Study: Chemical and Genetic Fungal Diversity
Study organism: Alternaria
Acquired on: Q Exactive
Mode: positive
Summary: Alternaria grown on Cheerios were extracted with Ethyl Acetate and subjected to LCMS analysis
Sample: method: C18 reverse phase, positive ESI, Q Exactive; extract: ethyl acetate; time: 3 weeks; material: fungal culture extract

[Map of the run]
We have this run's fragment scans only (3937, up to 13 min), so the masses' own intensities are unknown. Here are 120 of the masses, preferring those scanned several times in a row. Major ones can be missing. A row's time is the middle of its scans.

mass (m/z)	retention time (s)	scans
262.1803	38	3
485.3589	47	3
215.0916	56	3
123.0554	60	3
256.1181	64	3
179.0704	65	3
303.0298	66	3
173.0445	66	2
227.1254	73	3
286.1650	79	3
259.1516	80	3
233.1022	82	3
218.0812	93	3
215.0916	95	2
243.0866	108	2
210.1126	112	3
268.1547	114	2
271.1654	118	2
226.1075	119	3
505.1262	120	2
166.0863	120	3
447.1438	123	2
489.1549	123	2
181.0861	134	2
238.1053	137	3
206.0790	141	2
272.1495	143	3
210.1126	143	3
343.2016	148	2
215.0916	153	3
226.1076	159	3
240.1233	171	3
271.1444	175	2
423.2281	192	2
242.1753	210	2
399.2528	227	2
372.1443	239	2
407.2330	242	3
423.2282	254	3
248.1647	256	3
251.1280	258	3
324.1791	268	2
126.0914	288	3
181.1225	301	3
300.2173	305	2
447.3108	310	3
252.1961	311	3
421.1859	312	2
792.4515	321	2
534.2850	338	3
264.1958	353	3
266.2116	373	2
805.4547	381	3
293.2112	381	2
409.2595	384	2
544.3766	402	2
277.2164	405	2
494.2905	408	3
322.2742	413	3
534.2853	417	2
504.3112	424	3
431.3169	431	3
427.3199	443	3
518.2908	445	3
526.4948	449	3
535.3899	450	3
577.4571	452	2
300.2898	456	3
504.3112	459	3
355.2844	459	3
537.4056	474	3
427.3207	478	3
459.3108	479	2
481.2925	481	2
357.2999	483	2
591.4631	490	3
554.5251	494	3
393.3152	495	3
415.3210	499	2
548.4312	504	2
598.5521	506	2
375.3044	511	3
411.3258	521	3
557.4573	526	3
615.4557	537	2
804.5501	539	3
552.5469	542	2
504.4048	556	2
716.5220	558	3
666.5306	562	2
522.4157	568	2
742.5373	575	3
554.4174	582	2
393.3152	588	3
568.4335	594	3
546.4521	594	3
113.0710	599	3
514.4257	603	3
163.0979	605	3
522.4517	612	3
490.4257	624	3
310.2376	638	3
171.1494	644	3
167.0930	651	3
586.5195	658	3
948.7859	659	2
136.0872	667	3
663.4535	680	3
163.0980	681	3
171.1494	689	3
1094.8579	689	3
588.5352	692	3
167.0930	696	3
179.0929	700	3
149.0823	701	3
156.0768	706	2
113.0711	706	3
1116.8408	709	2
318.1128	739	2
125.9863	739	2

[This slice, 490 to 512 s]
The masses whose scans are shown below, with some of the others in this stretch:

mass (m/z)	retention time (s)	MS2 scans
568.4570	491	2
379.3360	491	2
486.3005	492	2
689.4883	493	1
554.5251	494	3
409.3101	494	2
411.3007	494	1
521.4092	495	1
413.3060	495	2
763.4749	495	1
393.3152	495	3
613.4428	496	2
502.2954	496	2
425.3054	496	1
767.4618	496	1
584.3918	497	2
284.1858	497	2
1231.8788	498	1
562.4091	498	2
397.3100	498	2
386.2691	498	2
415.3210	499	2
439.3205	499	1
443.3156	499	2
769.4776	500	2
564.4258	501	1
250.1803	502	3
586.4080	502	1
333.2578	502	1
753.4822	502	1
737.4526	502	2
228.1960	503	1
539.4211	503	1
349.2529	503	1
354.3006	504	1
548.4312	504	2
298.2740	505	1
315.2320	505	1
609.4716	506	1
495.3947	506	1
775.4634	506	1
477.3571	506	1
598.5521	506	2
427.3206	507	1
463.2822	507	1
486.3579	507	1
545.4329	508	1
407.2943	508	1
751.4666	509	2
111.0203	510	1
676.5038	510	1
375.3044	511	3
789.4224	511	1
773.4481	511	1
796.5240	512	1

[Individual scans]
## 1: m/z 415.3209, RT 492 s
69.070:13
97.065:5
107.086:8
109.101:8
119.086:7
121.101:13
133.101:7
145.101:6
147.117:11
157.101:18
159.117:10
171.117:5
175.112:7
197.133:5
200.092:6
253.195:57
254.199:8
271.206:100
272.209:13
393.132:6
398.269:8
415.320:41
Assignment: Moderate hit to diosgenin, CC1CCC2(OC1)OC1CC3C4CC=C5CC(O)CCC5(C)C4CCC3(C)C1C2C; C27H42O3 as [M+H]+. The formula is firmer than the structure.
Annotated peaks: 107.086: C8H11+; 109.101: C8H13+; 119.086: C9H11+; 121.101: C9H13+; 133.101: C10H13+; 145.101: C11H13+; 147.117: C11H15+; 157.101: C12H13+; 159.117: C12H15+; 171.117: C13H15+; 175.112: C12H15O+; 197.133: C15H17+; 253.195: C19H25+; 271.206: C19H27O+; 415.320: C27H43O3+ precursor

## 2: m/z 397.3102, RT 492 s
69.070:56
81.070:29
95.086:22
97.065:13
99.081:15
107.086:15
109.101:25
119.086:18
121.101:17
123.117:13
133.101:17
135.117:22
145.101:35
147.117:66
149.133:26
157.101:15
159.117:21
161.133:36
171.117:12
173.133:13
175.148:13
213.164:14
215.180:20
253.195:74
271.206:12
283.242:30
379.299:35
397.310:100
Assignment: Composition C27H41O2+; not identified further. Confidence 1.00.
Annotated peaks: 69.070: C5H9+; 81.070: C6H9+; 95.086: C7H11+; 97.065: C6H9O+; 99.081: C6H11O+; 107.086: C8H11+; 109.101: C8H13+; 119.086: C9H11+; 121.101: C9H13+; 123.117: C9H15+; 133.101: C10H13+; 135.117: C10H15+; 145.101: C11H13+; 147.117: C11H15+; 149.133: C11H17+; 157.101: C12H13+; 159.117: C12H15+; 161.133: C12H17+; 171.117: C13H15+; 173.133: C13H17+; 175.148: C13H19+; 213.164: C16H21+; 215.180: C16H23+; 253.195: C19H25+; 271.206: C19H27O+; 283.242: C21H31+; 379.299: C27H39O+; 397.310: C27H41O2+ precursor

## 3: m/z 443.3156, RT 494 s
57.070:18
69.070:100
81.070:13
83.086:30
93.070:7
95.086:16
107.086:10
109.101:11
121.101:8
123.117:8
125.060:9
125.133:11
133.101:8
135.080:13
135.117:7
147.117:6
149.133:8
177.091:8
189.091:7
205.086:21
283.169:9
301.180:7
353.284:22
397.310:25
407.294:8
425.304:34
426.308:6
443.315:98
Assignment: Composition C28H43O4+; not identified further. Confidence 1.00.
Annotated peaks: 57.070: C4H9+; 69.070: C5H9+; 81.070: C6H9+; 83.086: C6H11+; 93.070: C7H9+; 95.086: C7H11+; 107.086: C8H11+; 109.101: C8H13+; 121.101: C9H13+; 123.117: C9H15+; 125.060: C7H9O2+; 125.133: C9H17+; 133.101: C10H13+; 135.080: C9H11O+; 135.117: C10H15+; 147.117: C11H15+; 149.133: C11H17+; 177.091: C11H13O2+; 189.091: C12H13O2+; 205.086: C12H13O3+; 283.169: C19H23O2+; 301.180: C19H25O3+; 353.284: C25H37O+; 397.310: C27H41O2+; 407.294: C28H39O2+; 425.304: C28H41O3+; 443.315: C28H43O4+ precursor

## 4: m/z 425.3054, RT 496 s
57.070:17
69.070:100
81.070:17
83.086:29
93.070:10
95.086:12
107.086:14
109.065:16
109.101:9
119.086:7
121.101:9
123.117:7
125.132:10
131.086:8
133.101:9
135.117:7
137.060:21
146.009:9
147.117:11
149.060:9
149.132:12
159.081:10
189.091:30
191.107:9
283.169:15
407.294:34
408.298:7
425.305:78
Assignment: Composition C28H41O3+; not identified further. Confidence 1.00.
Annotated peaks: 57.070: C4H9+; 69.070: C5H9+; 81.070: C6H9+; 83.086: C6H11+; 93.070: C7H9+; 95.086: C7H11+; 107.086: C8H11+; 109.065: C7H9O+; 109.101: C8H13+; 119.086: C9H11+; 121.101: C9H13+; 123.117: C9H15+; 125.132: C9H17+; 131.086: C10H11+; 133.101: C10H13+; 135.117: C10H15+; 137.060: C8H9O2+; 147.117: C11H15+; 149.060: C9H9O2+; 149.132: C11H17+; 159.081: C11H11O+; 189.091: C12H13O2+; 191.107: C12H15O2+; 283.169: C19H23O2+; 407.294: C28H39O2+; 425.305: C28H41O3+ precursor

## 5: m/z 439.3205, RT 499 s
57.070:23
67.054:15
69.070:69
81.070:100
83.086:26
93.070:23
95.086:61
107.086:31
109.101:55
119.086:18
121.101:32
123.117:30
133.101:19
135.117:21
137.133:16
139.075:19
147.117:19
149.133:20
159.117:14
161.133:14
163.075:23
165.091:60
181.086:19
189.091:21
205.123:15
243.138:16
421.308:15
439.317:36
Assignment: Best ion formula, uncertain: C29H43O3+. Confidence 0.81.
Annotated peaks: 57.070: C4H9+; 67.054: C5H7+; 69.070: C5H9+; 81.070: C6H9+; 83.086: C6H11+; 93.070: C7H9+; 95.086: C7H11+; 107.086: C8H11+; 109.101: C8H13+; 119.086: C9H11+; 121.101: C9H13+; 123.117: C9H15+; 133.101: C10H13+; 135.117: C10H15+; 137.133: C10H17+; 139.075: C8H11O2+; 147.117: C11H15+; 149.133: C11H17+; 159.117: C12H15+; 161.133: C12H17+; 163.075: C10H11O2+; 165.091: C10H13O2+; 181.086: C10H13O3+; 189.091: C12H13O2+; 205.123: C13H17O2+; 243.138: C16H19O2+; 439.317: C29H43O3+ precursor

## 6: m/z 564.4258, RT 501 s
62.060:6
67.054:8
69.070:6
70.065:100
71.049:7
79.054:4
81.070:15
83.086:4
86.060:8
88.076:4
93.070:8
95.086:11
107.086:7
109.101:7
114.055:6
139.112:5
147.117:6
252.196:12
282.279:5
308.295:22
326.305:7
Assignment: Composition C33H58NO6+; not identified further. Confidence 0.97.
Annotated peaks: 62.060: C2H8NO+; 67.054: C5H7+; 69.070: C5H9+; 70.065: C4H8N+; 71.049: C4H7O+; 79.054: C6H7+; 81.070: C6H9+; 83.086: C6H11+; 86.060: C4H8NO+; 88.076: C4H10NO+; 93.070: C7H9+; 95.086: C7H11+; 107.086: C8H11+; 109.101: C8H13+; 114.055: C5H8NO2+; 139.112: C9H15O+; 147.117: C11H15+; 252.196: C15H26NO2+; 282.279: C18H36NO+; 308.295: C20H38NO+; 326.305: C20H40NO2+

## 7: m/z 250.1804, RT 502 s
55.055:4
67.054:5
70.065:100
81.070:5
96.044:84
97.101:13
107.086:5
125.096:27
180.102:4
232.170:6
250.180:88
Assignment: Composition C15H24NO2+; not identified further. Confidence 1.00. Likely class: Organooxygen compounds.
Annotated peaks: 55.055: C4H7+; 67.054: C5H7+; 70.065: C4H8N+; 81.070: C6H9+; 96.044: C5H6NO+; 97.101: C7H13+; 107.086: C8H11+; 125.096: C8H13O+; 180.102: C10H14NO2+; 232.170: C15H22NO+; 250.180: C15H24NO2+ precursor

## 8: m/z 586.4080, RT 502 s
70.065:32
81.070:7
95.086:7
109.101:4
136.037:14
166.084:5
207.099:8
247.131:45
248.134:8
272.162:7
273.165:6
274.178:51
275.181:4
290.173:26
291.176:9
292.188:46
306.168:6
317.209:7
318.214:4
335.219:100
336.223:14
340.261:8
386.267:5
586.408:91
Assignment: Low-mass fragments fit 95.086 C7H11+, 81.070 C6H9+, 70.065 C4H8N+.

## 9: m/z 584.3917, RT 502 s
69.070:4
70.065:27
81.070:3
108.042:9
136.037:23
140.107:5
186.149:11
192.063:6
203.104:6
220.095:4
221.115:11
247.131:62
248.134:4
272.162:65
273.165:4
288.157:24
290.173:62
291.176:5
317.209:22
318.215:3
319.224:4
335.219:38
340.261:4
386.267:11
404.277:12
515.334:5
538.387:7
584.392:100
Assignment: Precursor loses CH2O2 to 538.387. Low-mass fragments fit 140.107 C8H14NO+, 81.070 C6H9+, 70.065 C4H8N+, 69.070 C5H9+. Tentative formulas, best first: C33H53F3NO4+ 0.24.

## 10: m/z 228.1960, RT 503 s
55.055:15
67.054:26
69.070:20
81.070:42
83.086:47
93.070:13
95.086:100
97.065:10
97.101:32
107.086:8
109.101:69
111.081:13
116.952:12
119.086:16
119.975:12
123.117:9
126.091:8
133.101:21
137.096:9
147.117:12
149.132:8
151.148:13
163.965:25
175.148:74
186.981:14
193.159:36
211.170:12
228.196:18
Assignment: Composition C13H26NO2+; not identified further. Confidence 1.00.
Annotated peaks: 55.055: C4H7+; 67.054: C5H7+; 69.070: C5H9+; 81.070: C6H9+; 83.086: C6H11+; 93.070: C7H9+; 95.086: C7H11+; 97.065: C6H9O+; 97.101: C7H13+; 107.086: C8H11+; 109.101: C8H13+; 111.081: C7H11O+; 119.086: C9H11+; 123.117: C9H15+; 126.091: C7H12NO+; 133.101: C10H13+; 147.117: C11H15+; 149.132: C11H17+; 151.148: C11H19+; 175.148: C13H19+; 193.159: C13H21O+; 211.170: C13H23O2+; 228.196: C13H26NO2+ precursor

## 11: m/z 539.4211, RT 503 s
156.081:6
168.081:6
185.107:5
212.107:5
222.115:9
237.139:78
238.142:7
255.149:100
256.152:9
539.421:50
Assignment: Ion C34H55N2O3+; neutral C34H54N2O3, RDBE 9; structure open.
Annotated peaks: 156.081: C11H10N+; 168.081: C12H10N+; 185.107: C12H13N2+; 212.107: C14H14NO+; 237.139: C16H17N2+; 255.149: C16H19N2O+; 539.421: C34H55N2O3+ precursor

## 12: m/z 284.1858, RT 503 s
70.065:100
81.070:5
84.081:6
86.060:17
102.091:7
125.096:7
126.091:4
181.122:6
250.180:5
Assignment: Composition C15H26NO4+; not identified further. Confidence 0.99.
Annotated peaks: 70.065: C4H8N+; 81.070: C6H9+; 84.081: C5H10N+; 86.060: C4H8NO+; 102.091: C5H12NO+; 125.096: C8H13O+; 126.091: C7H12NO+; 181.122: C11H17O2+

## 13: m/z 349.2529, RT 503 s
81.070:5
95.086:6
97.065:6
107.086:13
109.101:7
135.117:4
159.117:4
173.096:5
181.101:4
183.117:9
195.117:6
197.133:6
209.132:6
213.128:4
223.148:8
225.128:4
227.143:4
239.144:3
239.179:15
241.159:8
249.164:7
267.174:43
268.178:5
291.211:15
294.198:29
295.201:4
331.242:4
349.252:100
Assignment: Best ion formula, uncertain: C25H33O+. Confidence 0.77.
Annotated peaks: 81.070: C6H9+; 95.086: C7H11+; 97.065: C6H9O+; 107.086: C8H11+; 109.101: C8H13+; 135.117: C10H15+; 159.117: C12H15+; 173.096: C12H13O+; 181.101: C14H13+; 183.117: C14H15+; 195.117: C15H15+; 197.133: C15H17+; 209.132: C16H17+; 213.128: C15H17O+; 223.148: C17H19+; 225.128: C16H17O+; 227.143: C16H19O+; 239.144: C17H19O+; 239.179: C18H23+; 241.159: C17H21O+; 249.164: C19H21+; 267.174: C19H23O+; 291.211: C22H27+; 294.198: C21H26O+•; 331.242: C25H31+; 349.252: C25H33O+ precursor

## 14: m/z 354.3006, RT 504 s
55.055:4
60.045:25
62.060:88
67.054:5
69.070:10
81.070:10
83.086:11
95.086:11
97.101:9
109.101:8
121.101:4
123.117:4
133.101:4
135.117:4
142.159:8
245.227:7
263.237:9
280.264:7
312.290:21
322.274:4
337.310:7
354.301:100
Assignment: Composition C21H40NO3+; not identified further. Confidence 1.00. Likely class: Fatty Acyls.
Annotated peaks: 55.055: C4H7+; 60.045: C2H6NO+; 62.060: C2H8NO+; 67.054: C5H7+; 69.070: C5H9+; 81.070: C6H9+; 83.086: C6H11+; 95.086: C7H11+; 97.101: C7H13+; 109.101: C8H13+; 121.101: C9H13+; 123.117: C9H15+; 133.101: C10H13+; 135.117: C10H15+; 142.159: C9H20N+; 245.227: C18H29+; 263.237: C18H31O+; 280.264: C18H34NO+; 312.290: C19H38NO2+; 322.274: C20H36NO2+; 354.301: C21H40NO3+ precursor

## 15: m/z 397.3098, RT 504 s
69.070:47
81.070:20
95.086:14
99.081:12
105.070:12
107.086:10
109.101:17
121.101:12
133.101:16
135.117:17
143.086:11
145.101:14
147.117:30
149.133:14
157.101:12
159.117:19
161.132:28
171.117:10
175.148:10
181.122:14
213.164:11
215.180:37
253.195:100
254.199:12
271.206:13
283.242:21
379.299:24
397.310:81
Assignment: Composition C27H41O2+; not identified further. Confidence 1.00.
Annotated peaks: 69.070: C5H9+; 81.070: C6H9+; 95.086: C7H11+; 99.081: C6H11O+; 105.070: C8H9+; 107.086: C8H11+; 109.101: C8H13+; 121.101: C9H13+; 133.101: C10H13+; 135.117: C10H15+; 143.086: C11H11+; 145.101: C11H13+; 147.117: C11H15+; 149.133: C11H17+; 157.101: C12H13+; 159.117: C12H15+; 161.132: C12H17+; 171.117: C13H15+; 175.148: C13H19+; 181.122: C11H17O2+; 213.164: C16H21+; 215.180: C16H23+; 253.195: C19H25+; 271.206: C19H27O+; 283.242: C21H31+; 379.299: C27H39O+; 397.310: C27H41O2+ precursor

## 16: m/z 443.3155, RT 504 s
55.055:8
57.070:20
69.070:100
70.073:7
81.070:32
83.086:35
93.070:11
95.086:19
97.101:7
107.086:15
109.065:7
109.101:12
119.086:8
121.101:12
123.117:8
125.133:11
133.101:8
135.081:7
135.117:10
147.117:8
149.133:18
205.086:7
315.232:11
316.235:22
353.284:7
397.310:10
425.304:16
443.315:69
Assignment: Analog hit: Ergosterol peroxide | CC(C)C(C)C=CC(C)C1CCC2C1(C)CCC1C23C=CC2(CC(O)CCC12C)OO3 | [M+H]+ | delta +13.9793 | +O -H2. Formula C28H42O4, [M+H]+. Treat the relationship as a lead only.
Annotated peaks: 55.055: C4H7+; 57.070: C4H9+; 69.070: C5H9+; 81.070: C6H9+; 83.086: C6H11+; 93.070: C7H9+; 95.086: C7H11+; 97.101: C7H13+; 107.086: C8H11+; 109.065: C7H9O+; 109.101: C8H13+; 119.086: C9H11+; 121.101: C9H13+; 123.117: C9H15+; 133.101: C10H13+; 135.081: C9H11O+; 135.117: C10H15+; 147.117: C11H15+; 149.133: C11H17+; 205.086: C12H13O3+; 425.304: C28H41O3+; 443.315: C28H43O4+ precursor

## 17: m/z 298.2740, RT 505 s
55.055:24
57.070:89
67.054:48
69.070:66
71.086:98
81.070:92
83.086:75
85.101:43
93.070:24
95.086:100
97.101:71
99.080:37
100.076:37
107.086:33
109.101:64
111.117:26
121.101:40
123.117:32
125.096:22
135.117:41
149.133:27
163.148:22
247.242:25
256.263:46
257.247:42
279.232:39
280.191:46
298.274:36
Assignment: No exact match. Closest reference: FA 18:1 amide ([M+H]+ 282.2791), shifted by +15.9949 (+O). Formula C18H35NO2, [M+H]+. The formula is firmer than the structure.
Annotated peaks: 55.055: C4H7+; 57.070: C4H9+; 67.054: C5H7+; 69.070: C5H9+; 71.086: C5H11+; 81.070: C6H9+; 83.086: C6H11+; 85.101: C6H13+; 93.070: C7H9+; 95.086: C7H11+; 97.101: C7H13+; 99.080: C6H11O+; 100.076: C5H10NO+; 107.086: C8H11+; 109.101: C8H13+; 111.117: C8H15+; 121.101: C9H13+; 123.117: C9H15+; 125.096: C8H13O+; 135.117: C10H15+; 149.133: C11H17+; 163.148: C12H19+; 256.263: C16H34NO+; 298.274: C18H36NO2+ precursor

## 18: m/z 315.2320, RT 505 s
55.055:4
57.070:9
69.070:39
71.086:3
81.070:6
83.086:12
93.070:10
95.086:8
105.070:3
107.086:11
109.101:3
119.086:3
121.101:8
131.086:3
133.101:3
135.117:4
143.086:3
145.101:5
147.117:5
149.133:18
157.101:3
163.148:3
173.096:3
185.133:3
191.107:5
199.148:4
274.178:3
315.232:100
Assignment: Composition C21H31O2+; not identified further. Confidence 1.00.
Annotated peaks: 55.055: C4H7+; 57.070: C4H9+; 69.070: C5H9+; 71.086: C5H11+; 81.070: C6H9+; 83.086: C6H11+; 93.070: C7H9+; 95.086: C7H11+; 105.070: C8H9+; 107.086: C8H11+; 109.101: C8H13+; 119.086: C9H11+; 121.101: C9H13+; 131.086: C10H11+; 133.101: C10H13+; 135.117: C10H15+; 143.086: C11H11+; 145.101: C11H13+; 147.117: C11H15+; 149.133: C11H17+; 157.101: C12H13+; 163.148: C12H19+; 173.096: C12H13O+; 185.133: C14H17+; 191.107: C12H15O2+; 199.148: C15H19+; 315.232: C21H31O2+ precursor

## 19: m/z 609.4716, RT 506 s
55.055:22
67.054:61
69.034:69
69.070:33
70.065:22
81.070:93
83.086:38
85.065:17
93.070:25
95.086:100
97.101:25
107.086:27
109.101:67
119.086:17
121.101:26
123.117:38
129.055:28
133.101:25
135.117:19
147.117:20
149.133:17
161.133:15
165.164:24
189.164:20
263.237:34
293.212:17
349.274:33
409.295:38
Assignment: Low-mass fragments fit 165.164 C12H21+, 161.133 C12H17+, 149.133 C11H17+, 147.117 C11H15+, 135.117 C10H15+, 133.101 C10H13+, 129.055 C6H9O3+, 123.117 C9H15+, 121.101 C9H13+, 119.086 C9H11+, 109.101 C8H13+, 107.086 C8H11+, 97.101 C7H13+, 95.086 C7H11+, 93.070 C7H9+, 85.065 C5H9O+, 83.086 C6H11+, 81.070 C6H9+, 70.065 C4H8N+, 69.070 C5H9+, 69.034 C4H5O+, 67.054 C5H7+, 55.055 C4H7+.

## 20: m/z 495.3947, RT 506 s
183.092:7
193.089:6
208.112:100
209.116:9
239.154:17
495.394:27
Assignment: Tentative formulas, best first: C32H51N2O2+ 0.69. Top candidate: [M+H]+ of C32H50N2O2. If C32H51N2O2+: assigned ions: 239.154 C16H19N2+, 208.112 C15H14N+, 183.092 C12H11N2+.

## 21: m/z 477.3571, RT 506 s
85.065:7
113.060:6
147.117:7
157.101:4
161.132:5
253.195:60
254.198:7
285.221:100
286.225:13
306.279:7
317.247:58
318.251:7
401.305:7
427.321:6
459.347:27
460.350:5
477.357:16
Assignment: Composition C29H49O5+; not identified further. Confidence 0.99.
Annotated peaks: 85.065: C5H9O+; 113.060: C6H9O2+; 147.117: C11H15+; 157.101: C12H13+; 161.132: C12H17+; 253.195: C19H25+; 285.221: C20H29O+; 317.247: C21H33O2+; 401.305: C26H41O3+; 427.321: C28H43O3+; 459.347: C29H47O4+; 477.357: C29H49O5+ precursor

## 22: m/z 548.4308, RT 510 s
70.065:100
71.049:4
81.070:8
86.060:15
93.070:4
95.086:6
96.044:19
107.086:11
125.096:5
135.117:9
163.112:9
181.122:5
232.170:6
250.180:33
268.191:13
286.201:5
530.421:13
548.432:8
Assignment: Ion C33H58NO5+, likely [M+H]+ of C33H57NO5; structure open. Confidence 0.82.
Annotated peaks: 70.065: C4H8N+; 71.049: C4H7O+; 81.070: C6H9+; 86.060: C4H8NO+; 93.070: C7H9+; 95.086: C7H11+; 96.044: C5H6NO+; 107.086: C8H11+; 125.096: C8H13O+; 135.117: C10H15+; 163.112: C11H15O+; 181.122: C11H17O2+; 232.170: C15H22NO+; 250.180: C15H24NO2+; 268.191: C15H26NO3+; 286.201: C15H28NO4+; 530.421: C33H56NO4+; 548.432: C33H58NO5+ precursor

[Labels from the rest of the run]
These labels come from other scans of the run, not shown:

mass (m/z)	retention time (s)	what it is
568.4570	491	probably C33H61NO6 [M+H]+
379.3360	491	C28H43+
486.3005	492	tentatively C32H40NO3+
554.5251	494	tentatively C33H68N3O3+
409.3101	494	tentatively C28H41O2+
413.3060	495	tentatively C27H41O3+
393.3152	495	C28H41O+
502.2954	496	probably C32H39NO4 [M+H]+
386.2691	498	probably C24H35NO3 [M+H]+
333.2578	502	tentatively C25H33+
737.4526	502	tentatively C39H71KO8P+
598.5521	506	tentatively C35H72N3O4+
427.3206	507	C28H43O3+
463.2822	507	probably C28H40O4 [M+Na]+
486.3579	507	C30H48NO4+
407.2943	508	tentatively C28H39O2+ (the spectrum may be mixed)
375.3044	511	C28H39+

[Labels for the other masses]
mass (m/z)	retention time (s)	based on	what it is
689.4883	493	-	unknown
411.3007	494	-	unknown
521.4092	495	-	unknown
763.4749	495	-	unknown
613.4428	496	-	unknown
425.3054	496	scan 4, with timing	probably [M+H-H2O]+ of the molecule that gives 443.3156 (C28H42O4)
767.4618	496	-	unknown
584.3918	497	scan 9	unknown
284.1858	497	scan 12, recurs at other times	C15H26NO4+ (perhaps background, or a peak's tail)
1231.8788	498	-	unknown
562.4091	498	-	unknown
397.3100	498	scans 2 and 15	C27H41O2+
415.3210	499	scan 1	tentatively diosgenin or an isomer, C27H42O3 [M+H]+
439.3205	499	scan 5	tentatively C29H43O3+
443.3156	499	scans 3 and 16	probably C28H42O4 [M+H]+
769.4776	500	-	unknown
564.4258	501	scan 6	C33H58NO6+
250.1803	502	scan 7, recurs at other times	C15H24NO2+ (perhaps background, or a peak's tail)
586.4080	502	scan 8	unknown
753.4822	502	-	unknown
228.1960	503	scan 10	C13H26NO2+
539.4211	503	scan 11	C34H55N2O3+
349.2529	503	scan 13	tentatively C25H33O+
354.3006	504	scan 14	C21H40NO3+
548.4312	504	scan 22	probably C33H57NO5 [M+H]+
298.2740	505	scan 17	probably C18H35NO2 [M+H]+
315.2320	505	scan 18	C21H31O2+
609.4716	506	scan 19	unknown
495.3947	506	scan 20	unknown
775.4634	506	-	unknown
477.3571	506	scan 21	C29H49O5+
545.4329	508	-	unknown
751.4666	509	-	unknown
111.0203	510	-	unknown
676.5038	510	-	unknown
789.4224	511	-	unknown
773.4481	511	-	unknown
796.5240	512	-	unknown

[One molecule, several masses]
- At 499 s, 2 masses probably come from one molecule, C28H42O4: 443.3156 [M+H]+ and 425.3054 [M+H-H2O]+.